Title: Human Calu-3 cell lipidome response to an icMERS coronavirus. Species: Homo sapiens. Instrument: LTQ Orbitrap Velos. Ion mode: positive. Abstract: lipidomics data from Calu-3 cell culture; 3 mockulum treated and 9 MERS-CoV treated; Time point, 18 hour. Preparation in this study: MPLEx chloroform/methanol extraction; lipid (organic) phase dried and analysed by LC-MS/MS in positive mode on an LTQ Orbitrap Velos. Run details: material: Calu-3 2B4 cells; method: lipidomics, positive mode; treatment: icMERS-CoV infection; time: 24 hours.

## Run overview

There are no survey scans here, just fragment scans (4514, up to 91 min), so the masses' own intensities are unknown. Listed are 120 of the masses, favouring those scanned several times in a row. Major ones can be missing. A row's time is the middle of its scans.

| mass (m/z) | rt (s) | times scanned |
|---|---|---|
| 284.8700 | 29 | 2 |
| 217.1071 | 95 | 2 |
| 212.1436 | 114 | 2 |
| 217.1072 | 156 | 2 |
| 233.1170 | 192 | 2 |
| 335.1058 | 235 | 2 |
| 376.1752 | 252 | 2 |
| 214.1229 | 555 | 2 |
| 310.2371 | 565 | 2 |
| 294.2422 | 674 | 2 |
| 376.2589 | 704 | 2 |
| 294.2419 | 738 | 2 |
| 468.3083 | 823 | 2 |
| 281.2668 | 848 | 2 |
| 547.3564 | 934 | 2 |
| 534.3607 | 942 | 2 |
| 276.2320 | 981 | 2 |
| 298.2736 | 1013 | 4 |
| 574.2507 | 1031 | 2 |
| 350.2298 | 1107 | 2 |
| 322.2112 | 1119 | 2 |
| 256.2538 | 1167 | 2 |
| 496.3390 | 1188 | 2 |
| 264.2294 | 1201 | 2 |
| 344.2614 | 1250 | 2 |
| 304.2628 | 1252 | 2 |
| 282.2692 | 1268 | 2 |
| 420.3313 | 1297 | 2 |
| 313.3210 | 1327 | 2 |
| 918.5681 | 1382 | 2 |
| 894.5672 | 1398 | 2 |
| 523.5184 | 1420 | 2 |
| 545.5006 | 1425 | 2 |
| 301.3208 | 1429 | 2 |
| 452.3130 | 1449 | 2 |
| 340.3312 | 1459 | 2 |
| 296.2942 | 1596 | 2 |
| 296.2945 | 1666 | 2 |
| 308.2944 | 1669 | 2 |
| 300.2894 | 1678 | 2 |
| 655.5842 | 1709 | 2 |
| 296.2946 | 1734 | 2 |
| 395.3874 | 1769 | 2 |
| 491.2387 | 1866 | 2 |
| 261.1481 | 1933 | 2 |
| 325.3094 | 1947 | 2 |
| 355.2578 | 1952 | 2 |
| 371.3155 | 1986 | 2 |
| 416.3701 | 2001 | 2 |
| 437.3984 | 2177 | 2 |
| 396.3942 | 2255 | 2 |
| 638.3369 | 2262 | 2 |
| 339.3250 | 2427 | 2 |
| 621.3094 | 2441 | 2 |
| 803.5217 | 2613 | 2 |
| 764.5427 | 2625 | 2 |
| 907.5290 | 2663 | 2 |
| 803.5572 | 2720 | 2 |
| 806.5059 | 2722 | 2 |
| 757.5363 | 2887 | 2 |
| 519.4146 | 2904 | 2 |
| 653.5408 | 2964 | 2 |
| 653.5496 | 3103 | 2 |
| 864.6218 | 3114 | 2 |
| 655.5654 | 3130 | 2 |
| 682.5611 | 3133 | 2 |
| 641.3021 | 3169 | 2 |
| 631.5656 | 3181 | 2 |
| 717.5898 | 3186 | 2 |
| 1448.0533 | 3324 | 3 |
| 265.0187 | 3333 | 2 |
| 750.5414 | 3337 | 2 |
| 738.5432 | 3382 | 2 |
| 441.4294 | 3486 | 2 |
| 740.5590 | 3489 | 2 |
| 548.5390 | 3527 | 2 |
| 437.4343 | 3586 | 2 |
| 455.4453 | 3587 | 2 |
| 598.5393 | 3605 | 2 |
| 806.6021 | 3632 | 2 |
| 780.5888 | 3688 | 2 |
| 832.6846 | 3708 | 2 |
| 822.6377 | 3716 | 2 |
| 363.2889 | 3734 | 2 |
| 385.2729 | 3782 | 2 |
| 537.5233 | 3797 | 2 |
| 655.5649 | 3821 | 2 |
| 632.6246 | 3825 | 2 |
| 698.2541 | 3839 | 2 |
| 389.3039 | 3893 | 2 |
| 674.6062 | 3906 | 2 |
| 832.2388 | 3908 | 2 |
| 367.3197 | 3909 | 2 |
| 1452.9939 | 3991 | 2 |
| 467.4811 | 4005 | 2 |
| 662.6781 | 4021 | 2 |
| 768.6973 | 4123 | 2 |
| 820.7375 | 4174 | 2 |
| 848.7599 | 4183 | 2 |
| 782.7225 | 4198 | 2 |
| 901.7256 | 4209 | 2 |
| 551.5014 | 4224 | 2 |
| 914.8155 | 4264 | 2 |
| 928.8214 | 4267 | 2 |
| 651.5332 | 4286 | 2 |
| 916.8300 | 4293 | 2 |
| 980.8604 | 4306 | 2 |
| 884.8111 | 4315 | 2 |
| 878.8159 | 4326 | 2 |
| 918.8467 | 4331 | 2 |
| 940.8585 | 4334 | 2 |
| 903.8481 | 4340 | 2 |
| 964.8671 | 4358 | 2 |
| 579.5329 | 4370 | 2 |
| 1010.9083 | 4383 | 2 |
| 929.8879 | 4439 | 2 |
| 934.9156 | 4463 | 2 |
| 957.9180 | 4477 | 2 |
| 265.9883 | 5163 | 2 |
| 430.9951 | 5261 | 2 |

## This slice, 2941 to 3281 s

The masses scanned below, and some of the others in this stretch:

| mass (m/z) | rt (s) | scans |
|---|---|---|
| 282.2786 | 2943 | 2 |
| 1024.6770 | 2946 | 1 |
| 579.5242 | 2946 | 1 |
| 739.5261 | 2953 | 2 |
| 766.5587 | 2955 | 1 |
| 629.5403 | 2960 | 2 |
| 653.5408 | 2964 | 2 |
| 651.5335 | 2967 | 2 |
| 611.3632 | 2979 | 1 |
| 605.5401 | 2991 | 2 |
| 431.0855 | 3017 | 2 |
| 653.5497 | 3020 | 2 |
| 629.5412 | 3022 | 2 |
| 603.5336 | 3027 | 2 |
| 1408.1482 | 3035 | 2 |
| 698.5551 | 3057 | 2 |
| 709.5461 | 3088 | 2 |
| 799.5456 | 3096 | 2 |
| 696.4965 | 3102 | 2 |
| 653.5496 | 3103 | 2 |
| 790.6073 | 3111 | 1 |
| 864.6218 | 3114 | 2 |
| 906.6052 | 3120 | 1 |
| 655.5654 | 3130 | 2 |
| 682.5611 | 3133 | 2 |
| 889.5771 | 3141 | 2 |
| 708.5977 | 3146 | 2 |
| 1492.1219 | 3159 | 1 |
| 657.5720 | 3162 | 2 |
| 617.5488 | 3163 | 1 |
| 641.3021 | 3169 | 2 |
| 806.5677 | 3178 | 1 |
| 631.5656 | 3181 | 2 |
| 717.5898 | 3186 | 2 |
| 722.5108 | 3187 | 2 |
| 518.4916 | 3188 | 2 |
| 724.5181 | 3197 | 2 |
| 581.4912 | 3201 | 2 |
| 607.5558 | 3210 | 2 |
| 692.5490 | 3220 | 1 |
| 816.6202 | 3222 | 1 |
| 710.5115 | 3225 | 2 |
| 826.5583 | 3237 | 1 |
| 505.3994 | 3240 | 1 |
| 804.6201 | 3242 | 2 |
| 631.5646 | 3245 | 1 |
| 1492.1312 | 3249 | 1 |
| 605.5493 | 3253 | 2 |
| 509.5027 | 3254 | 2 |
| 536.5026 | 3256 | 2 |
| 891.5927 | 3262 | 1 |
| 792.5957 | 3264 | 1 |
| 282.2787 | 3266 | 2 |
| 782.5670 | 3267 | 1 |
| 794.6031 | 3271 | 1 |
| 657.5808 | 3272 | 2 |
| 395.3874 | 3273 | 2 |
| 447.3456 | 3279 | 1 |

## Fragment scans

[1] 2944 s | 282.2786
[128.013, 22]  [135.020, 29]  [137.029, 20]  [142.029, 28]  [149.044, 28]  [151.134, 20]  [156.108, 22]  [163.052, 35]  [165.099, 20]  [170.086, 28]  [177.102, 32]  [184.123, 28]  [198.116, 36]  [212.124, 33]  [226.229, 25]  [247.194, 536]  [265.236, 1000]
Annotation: Ion formula probably C18H36NO+. Much of the strong signal is not assigned to this ion.

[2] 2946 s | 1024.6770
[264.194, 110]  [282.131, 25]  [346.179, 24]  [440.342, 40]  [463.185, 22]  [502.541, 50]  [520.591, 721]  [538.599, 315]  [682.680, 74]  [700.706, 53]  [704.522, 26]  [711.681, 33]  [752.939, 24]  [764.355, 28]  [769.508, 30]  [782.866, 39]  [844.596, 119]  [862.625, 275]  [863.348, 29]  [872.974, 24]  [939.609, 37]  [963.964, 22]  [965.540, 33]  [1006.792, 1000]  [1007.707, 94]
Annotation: Ion formula probably C52H98NO18+. This scan alone may not settle the call. Much of the strong signal is not assigned to this ion.

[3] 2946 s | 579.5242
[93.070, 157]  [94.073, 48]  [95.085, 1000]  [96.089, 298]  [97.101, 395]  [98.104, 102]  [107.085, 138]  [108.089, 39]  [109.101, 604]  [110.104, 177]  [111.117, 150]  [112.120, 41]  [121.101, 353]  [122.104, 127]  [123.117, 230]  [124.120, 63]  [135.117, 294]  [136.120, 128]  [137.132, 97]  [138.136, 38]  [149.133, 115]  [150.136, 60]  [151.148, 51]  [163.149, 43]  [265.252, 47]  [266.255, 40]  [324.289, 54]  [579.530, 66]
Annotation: Small ions: 151.148 C11H19+, 149.133 C11H17+, 137.132 C10H17+, 135.117 C10H15+, 123.117 C9H15+, 121.101 C9H13+, 111.117 C8H15+, 109.101 C8H13+, 107.085 C8H11+, 97.101 C7H13+, 95.085 C7H11+, 93.070 C7H9+. Formula candidates: C39H67N2O+ 0.19. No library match.

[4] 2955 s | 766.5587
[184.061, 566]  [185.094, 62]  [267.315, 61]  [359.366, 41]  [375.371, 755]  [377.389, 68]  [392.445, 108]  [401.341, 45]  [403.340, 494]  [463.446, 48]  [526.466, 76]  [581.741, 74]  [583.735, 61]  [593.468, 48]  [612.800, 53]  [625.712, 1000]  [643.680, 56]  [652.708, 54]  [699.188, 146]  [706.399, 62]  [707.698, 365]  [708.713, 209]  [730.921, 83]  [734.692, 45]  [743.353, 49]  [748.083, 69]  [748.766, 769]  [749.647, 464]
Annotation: Ion formula probably C40H81NO10P+. Much of the strong signal is not assigned to this ion.

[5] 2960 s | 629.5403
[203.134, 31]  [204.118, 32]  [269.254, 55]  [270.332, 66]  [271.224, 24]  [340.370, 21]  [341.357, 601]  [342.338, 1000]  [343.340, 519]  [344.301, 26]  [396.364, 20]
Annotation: Ion formula probably C41H71O4+. What was isolated is the M+2 isotope of that ion.

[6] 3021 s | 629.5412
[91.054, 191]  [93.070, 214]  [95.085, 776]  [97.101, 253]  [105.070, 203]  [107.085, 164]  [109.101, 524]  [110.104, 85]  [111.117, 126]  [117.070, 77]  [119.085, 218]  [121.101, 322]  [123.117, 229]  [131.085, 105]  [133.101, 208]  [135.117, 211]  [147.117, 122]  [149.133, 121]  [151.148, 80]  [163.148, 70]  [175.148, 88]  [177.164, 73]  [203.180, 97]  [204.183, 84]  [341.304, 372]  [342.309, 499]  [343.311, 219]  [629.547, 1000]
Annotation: Small ions: 163.148 C12H19+, 151.148 C11H19+, 149.133 C11H17+, 147.117 C11H15+, 135.117 C10H15+, 133.101 C10H13+, 131.085 C10H11+, 123.117 C9H15+, 121.101 C9H13+, 119.085 C9H11+, 117.070 C9H9+, 111.117 C8H15+, 109.101 C8H13+, 107.085 C8H11+, 105.070 C8H9+, 97.101 C7H13+, 95.085 C7H11+, 93.070 C7H9+, 91.054 C7H7+. Often a marker: 91.054 (benzyl or tropylium); isomers are possible. No confident formula. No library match.

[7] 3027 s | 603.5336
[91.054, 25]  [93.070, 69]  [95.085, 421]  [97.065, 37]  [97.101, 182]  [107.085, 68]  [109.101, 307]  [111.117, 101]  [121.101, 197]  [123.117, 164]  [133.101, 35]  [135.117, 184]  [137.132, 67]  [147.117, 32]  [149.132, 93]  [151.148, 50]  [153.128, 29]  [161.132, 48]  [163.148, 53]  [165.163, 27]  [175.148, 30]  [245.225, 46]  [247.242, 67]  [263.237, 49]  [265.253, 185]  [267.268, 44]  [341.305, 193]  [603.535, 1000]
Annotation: C39H71O4+; most likely C39H72O5 as [M+H-H2O]+. No structure assigned. Class: Glycerolipids.
Peaks:
603.535: C39H71O4+ (precursor)
341.305: C21H41O3+
267.268: C18H35O+
265.253: C18H33O+
263.237: C18H31O+
247.242: C18H31+
245.225: C18H29+
175.148: C13H19+
165.163: C12H21+
163.148: C12H19+
161.132: C12H17+
153.128: C10H17O+
151.148: C11H19+
149.132: C11H17+
147.117: C11H15+
137.132: C10H17+
135.117: C10H15+
133.101: C10H13+
123.117: C9H15+
121.101: C9H13+
111.117: C8H15+
109.101: C8H13+
107.085: C8H11+
97.101: C7H13+
97.065: C6H9O+
95.085: C7H11+
93.070: C7H9+
91.054: C7H7+

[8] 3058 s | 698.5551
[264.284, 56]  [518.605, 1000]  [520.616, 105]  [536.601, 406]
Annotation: Reads as inorganic or metal-containing ion.

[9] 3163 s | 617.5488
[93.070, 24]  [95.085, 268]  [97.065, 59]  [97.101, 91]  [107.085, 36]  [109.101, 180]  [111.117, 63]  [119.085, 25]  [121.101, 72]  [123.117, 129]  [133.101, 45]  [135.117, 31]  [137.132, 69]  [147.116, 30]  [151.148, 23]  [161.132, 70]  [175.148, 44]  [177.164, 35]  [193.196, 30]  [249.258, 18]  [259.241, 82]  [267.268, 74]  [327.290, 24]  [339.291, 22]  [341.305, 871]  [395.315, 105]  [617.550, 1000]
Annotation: Ion formula probably C40H73O4+.
Peaks:
617.550: C40H73O4+ (precursor)
395.315: C24H43O4+
341.305: C21H41O3+
267.268: C18H35O+
259.241: C19H31+
177.164: C13H21+
175.148: C13H19+
161.132: C12H17+
137.132: C10H17+
133.101: C10H13+
123.117: C9H15+
121.101: C9H13+
111.117: C8H15+
109.101: C8H13+
107.085: C8H11+
97.101: C7H13+
97.065: C6H9O+
95.085: C7H11+

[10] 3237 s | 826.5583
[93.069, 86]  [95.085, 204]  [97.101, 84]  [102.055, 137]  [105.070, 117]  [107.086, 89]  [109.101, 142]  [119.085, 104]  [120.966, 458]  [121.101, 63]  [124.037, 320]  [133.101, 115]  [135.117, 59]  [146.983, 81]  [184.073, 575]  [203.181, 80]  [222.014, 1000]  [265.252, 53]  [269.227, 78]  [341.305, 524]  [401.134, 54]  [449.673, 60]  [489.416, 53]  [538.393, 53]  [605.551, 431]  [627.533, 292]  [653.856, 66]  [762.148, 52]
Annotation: C45H81NO10P+; most likely C45H80NO10P as [M+H]+. No structure assigned. Class: Glycerophospholipids. This scan alone may not settle the call.
Possible structures for C45H80NO10P [M+H]+ (probability):
CCCCCC=CCC=CCC=CCC=CCCCC(=O)OC(COC(=O)CCCCCCCCCCCCCCCCC)COP(=O)(O)OCCNCC(=O)O 20%
none of these 80%
Peaks:
627.533: C41H71O4+
605.551: C39H73O4+
489.416: C28H57O6+
401.134: C18H26O8P+
341.305: C21H41O3+
269.227: C20H29+
265.252: C18H33O+
184.073: C5H15NO4P+
135.117: C10H15+
133.101: C10H13+
121.101: C9H13+
119.085: C9H11+
109.101: C8H13+
107.086: C8H11+
105.070: C8H9+
102.055: C4H8NO2+
97.101: C7H13+
95.085: C7H11+
93.069: C7H9+

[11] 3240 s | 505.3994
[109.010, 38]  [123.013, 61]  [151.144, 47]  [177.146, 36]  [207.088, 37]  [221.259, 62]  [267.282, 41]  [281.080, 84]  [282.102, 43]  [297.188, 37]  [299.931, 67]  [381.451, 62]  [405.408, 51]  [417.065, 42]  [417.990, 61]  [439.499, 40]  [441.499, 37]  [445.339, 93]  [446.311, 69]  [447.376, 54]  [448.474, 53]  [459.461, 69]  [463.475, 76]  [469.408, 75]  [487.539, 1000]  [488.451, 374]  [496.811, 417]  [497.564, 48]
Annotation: Ion formula probably C30H53N2O4+. This scan alone may not settle the call.

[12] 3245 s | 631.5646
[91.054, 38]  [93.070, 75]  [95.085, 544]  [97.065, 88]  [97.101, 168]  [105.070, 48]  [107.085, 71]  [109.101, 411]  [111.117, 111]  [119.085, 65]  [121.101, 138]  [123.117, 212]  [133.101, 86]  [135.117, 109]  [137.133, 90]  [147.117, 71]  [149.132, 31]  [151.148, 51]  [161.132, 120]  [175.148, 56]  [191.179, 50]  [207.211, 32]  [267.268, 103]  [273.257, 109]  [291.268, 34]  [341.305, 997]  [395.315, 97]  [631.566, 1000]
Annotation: C41H75O4+; most likely C41H76O5 as [M+H-H2O]+. No structure assigned. Class: Glycerolipids.
Peaks:
631.566: C41H75O4+ (precursor)
395.315: C24H43O4+
341.305: C21H41O3+
273.257: C20H33+
267.268: C18H35O+
191.179: C14H23+
175.148: C13H19+
161.132: C12H17+
151.148: C11H19+
147.117: C11H15+
137.133: C10H17+
135.117: C10H15+
133.101: C10H13+
123.117: C9H15+
121.101: C9H13+
119.085: C9H11+
111.117: C8H15+
109.101: C8H13+
107.085: C8H11+
105.070: C8H9+
97.101: C7H13+
97.065: C6H9O+
95.085: C7H11+
93.070: C7H9+

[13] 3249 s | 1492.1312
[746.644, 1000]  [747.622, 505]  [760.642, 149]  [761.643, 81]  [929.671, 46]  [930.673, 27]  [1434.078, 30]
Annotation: Ion formula probably C82H161N2O16P2+. Another ion of the same compound would help confirm this. Much of the strong signal is not assigned to this ion.

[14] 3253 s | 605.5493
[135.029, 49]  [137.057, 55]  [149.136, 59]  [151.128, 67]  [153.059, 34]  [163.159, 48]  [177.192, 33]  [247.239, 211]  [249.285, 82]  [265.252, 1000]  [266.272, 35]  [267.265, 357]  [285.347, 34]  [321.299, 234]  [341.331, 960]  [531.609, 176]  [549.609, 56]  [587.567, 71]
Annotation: Ion formula probably C39H73O4+.

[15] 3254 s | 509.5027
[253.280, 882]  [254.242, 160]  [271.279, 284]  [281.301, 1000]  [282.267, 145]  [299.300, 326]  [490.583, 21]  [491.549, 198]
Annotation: Composition C32H65N2O2+; not identified further. This scan alone may not settle the call. Much of the strong signal is not assigned to this ion.

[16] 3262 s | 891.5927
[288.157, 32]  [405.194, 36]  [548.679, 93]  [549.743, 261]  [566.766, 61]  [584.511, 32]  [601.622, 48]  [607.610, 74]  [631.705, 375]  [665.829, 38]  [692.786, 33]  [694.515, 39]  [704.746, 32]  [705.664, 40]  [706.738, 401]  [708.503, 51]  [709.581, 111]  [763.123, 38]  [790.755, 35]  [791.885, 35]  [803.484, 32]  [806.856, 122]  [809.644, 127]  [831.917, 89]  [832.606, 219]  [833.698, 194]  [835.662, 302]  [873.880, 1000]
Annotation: Ion formula probably C47H88O13P+. Another ion of the same compound would help confirm this. Much of the strong signal is not assigned to this ion.

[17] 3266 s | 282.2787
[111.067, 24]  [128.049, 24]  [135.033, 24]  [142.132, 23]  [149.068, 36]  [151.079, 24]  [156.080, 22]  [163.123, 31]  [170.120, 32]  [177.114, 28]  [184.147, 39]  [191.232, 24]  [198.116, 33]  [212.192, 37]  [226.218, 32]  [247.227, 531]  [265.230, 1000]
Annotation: Ion formula probably C18H36NO+. This scan alone may not settle the call. Much of the strong signal is not assigned to this ion.

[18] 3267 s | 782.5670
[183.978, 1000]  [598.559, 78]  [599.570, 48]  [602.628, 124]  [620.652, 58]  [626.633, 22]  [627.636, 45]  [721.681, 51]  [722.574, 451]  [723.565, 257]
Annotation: Ion formula probably C44H81NO8P+. This scan alone may not settle the call.

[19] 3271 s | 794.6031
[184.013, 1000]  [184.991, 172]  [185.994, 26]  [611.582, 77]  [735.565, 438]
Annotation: Ion formula probably C46H85NO7P+. This scan alone may not settle the call.

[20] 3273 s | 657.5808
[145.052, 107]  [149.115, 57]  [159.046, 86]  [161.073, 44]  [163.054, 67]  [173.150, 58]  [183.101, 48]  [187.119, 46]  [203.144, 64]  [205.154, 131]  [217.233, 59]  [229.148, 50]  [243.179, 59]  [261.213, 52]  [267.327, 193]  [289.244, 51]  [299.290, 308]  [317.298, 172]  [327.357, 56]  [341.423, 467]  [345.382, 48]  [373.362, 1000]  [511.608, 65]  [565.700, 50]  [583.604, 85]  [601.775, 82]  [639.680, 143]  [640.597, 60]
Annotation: Composition C43H77O4+; not identified further. This scan alone may not settle the call.

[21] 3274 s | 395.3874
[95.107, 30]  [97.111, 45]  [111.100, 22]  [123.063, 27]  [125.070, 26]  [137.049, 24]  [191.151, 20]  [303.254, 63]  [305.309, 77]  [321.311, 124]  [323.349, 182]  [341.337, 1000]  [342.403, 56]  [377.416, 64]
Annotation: Ion formula probably C26H51O2+. This scan alone may not settle the call. Much of the strong signal is not assigned to this ion.

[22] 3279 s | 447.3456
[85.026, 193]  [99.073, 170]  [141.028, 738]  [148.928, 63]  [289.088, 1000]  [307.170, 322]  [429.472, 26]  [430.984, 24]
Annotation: Ion formula probably C28H47O4+. This scan alone may not settle the call. Much of the strong signal is not assigned to this ion.

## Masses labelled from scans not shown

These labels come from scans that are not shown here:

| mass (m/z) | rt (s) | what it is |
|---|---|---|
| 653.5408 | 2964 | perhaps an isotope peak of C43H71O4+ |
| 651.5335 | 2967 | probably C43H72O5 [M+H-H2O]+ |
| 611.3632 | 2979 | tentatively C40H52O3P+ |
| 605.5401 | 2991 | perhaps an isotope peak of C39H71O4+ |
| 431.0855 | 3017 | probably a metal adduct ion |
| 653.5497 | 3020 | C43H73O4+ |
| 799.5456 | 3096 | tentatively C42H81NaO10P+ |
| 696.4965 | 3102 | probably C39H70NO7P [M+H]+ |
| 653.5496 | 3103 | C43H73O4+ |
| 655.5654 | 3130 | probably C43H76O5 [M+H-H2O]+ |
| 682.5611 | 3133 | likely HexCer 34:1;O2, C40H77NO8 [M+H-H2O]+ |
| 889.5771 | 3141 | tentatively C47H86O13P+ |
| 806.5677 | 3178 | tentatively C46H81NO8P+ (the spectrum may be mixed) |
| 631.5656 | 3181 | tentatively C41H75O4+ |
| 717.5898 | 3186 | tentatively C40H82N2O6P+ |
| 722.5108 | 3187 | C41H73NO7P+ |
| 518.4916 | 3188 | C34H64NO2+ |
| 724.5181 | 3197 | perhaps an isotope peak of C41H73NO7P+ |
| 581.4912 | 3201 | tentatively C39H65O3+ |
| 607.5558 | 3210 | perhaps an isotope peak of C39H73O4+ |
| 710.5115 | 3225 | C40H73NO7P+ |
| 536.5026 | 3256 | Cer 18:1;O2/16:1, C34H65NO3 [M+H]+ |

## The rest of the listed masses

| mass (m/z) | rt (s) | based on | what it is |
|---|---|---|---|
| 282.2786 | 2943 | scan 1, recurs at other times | tentatively C18H36NO+ (the spectrum may be mixed) (perhaps background, or a peak's tail) |
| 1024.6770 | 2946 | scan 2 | tentatively C52H98NO18+ (the spectrum may be mixed) |
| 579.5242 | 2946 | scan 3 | unlabelled |
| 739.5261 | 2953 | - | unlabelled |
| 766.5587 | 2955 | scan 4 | tentatively C40H81NO10P+ (the spectrum may be mixed) |
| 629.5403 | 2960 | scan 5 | perhaps an isotope peak of C41H71O4+ |
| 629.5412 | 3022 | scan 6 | unlabelled |
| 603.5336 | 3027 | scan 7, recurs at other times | probably C39H72O5 [M+H-H2O]+ (perhaps background, or a peak's tail) |
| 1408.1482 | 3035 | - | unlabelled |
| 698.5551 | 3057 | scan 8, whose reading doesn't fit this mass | unlabelled |
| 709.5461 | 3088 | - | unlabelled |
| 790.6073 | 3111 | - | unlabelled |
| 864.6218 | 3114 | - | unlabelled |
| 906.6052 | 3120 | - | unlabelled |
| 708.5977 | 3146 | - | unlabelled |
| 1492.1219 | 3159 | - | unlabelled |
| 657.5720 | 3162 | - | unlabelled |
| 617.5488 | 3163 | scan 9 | tentatively C40H73O4+ |
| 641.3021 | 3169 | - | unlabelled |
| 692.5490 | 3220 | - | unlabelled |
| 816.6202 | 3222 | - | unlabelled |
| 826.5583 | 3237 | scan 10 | probably C45H80NO10P [M+H]+ |
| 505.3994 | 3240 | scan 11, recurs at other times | tentatively C30H53N2O4+ (perhaps background, or a peak's tail) |
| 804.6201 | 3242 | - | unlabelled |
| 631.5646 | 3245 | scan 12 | probably C41H76O5 [M+H-H2O]+ |
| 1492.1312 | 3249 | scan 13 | tentatively C82H161N2O16P2+ (the spectrum may be mixed) |
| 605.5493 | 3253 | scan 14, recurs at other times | tentatively C39H73O4+ (perhaps background, or a peak's tail) |
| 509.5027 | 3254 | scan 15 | probably C32H65N2O2+ (the spectrum may be mixed) |
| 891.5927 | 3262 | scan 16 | tentatively C47H88O13P+ (the spectrum may be mixed) |
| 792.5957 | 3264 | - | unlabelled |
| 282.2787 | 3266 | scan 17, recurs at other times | tentatively C18H36NO+ (the spectrum may be mixed) (perhaps background, or a peak's tail) |
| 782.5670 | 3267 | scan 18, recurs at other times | tentatively C44H81NO8P+ (perhaps background, or a peak's tail) |
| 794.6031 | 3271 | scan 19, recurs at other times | tentatively C46H85NO7P+ (perhaps background, or a peak's tail) |
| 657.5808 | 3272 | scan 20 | probably C43H77O4+ |
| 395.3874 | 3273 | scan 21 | tentatively C26H51O2+ (the spectrum may be mixed) |
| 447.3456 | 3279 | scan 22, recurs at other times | tentatively C28H47O4+ (the spectrum may be mixed) (perhaps background, or a peak's tail) |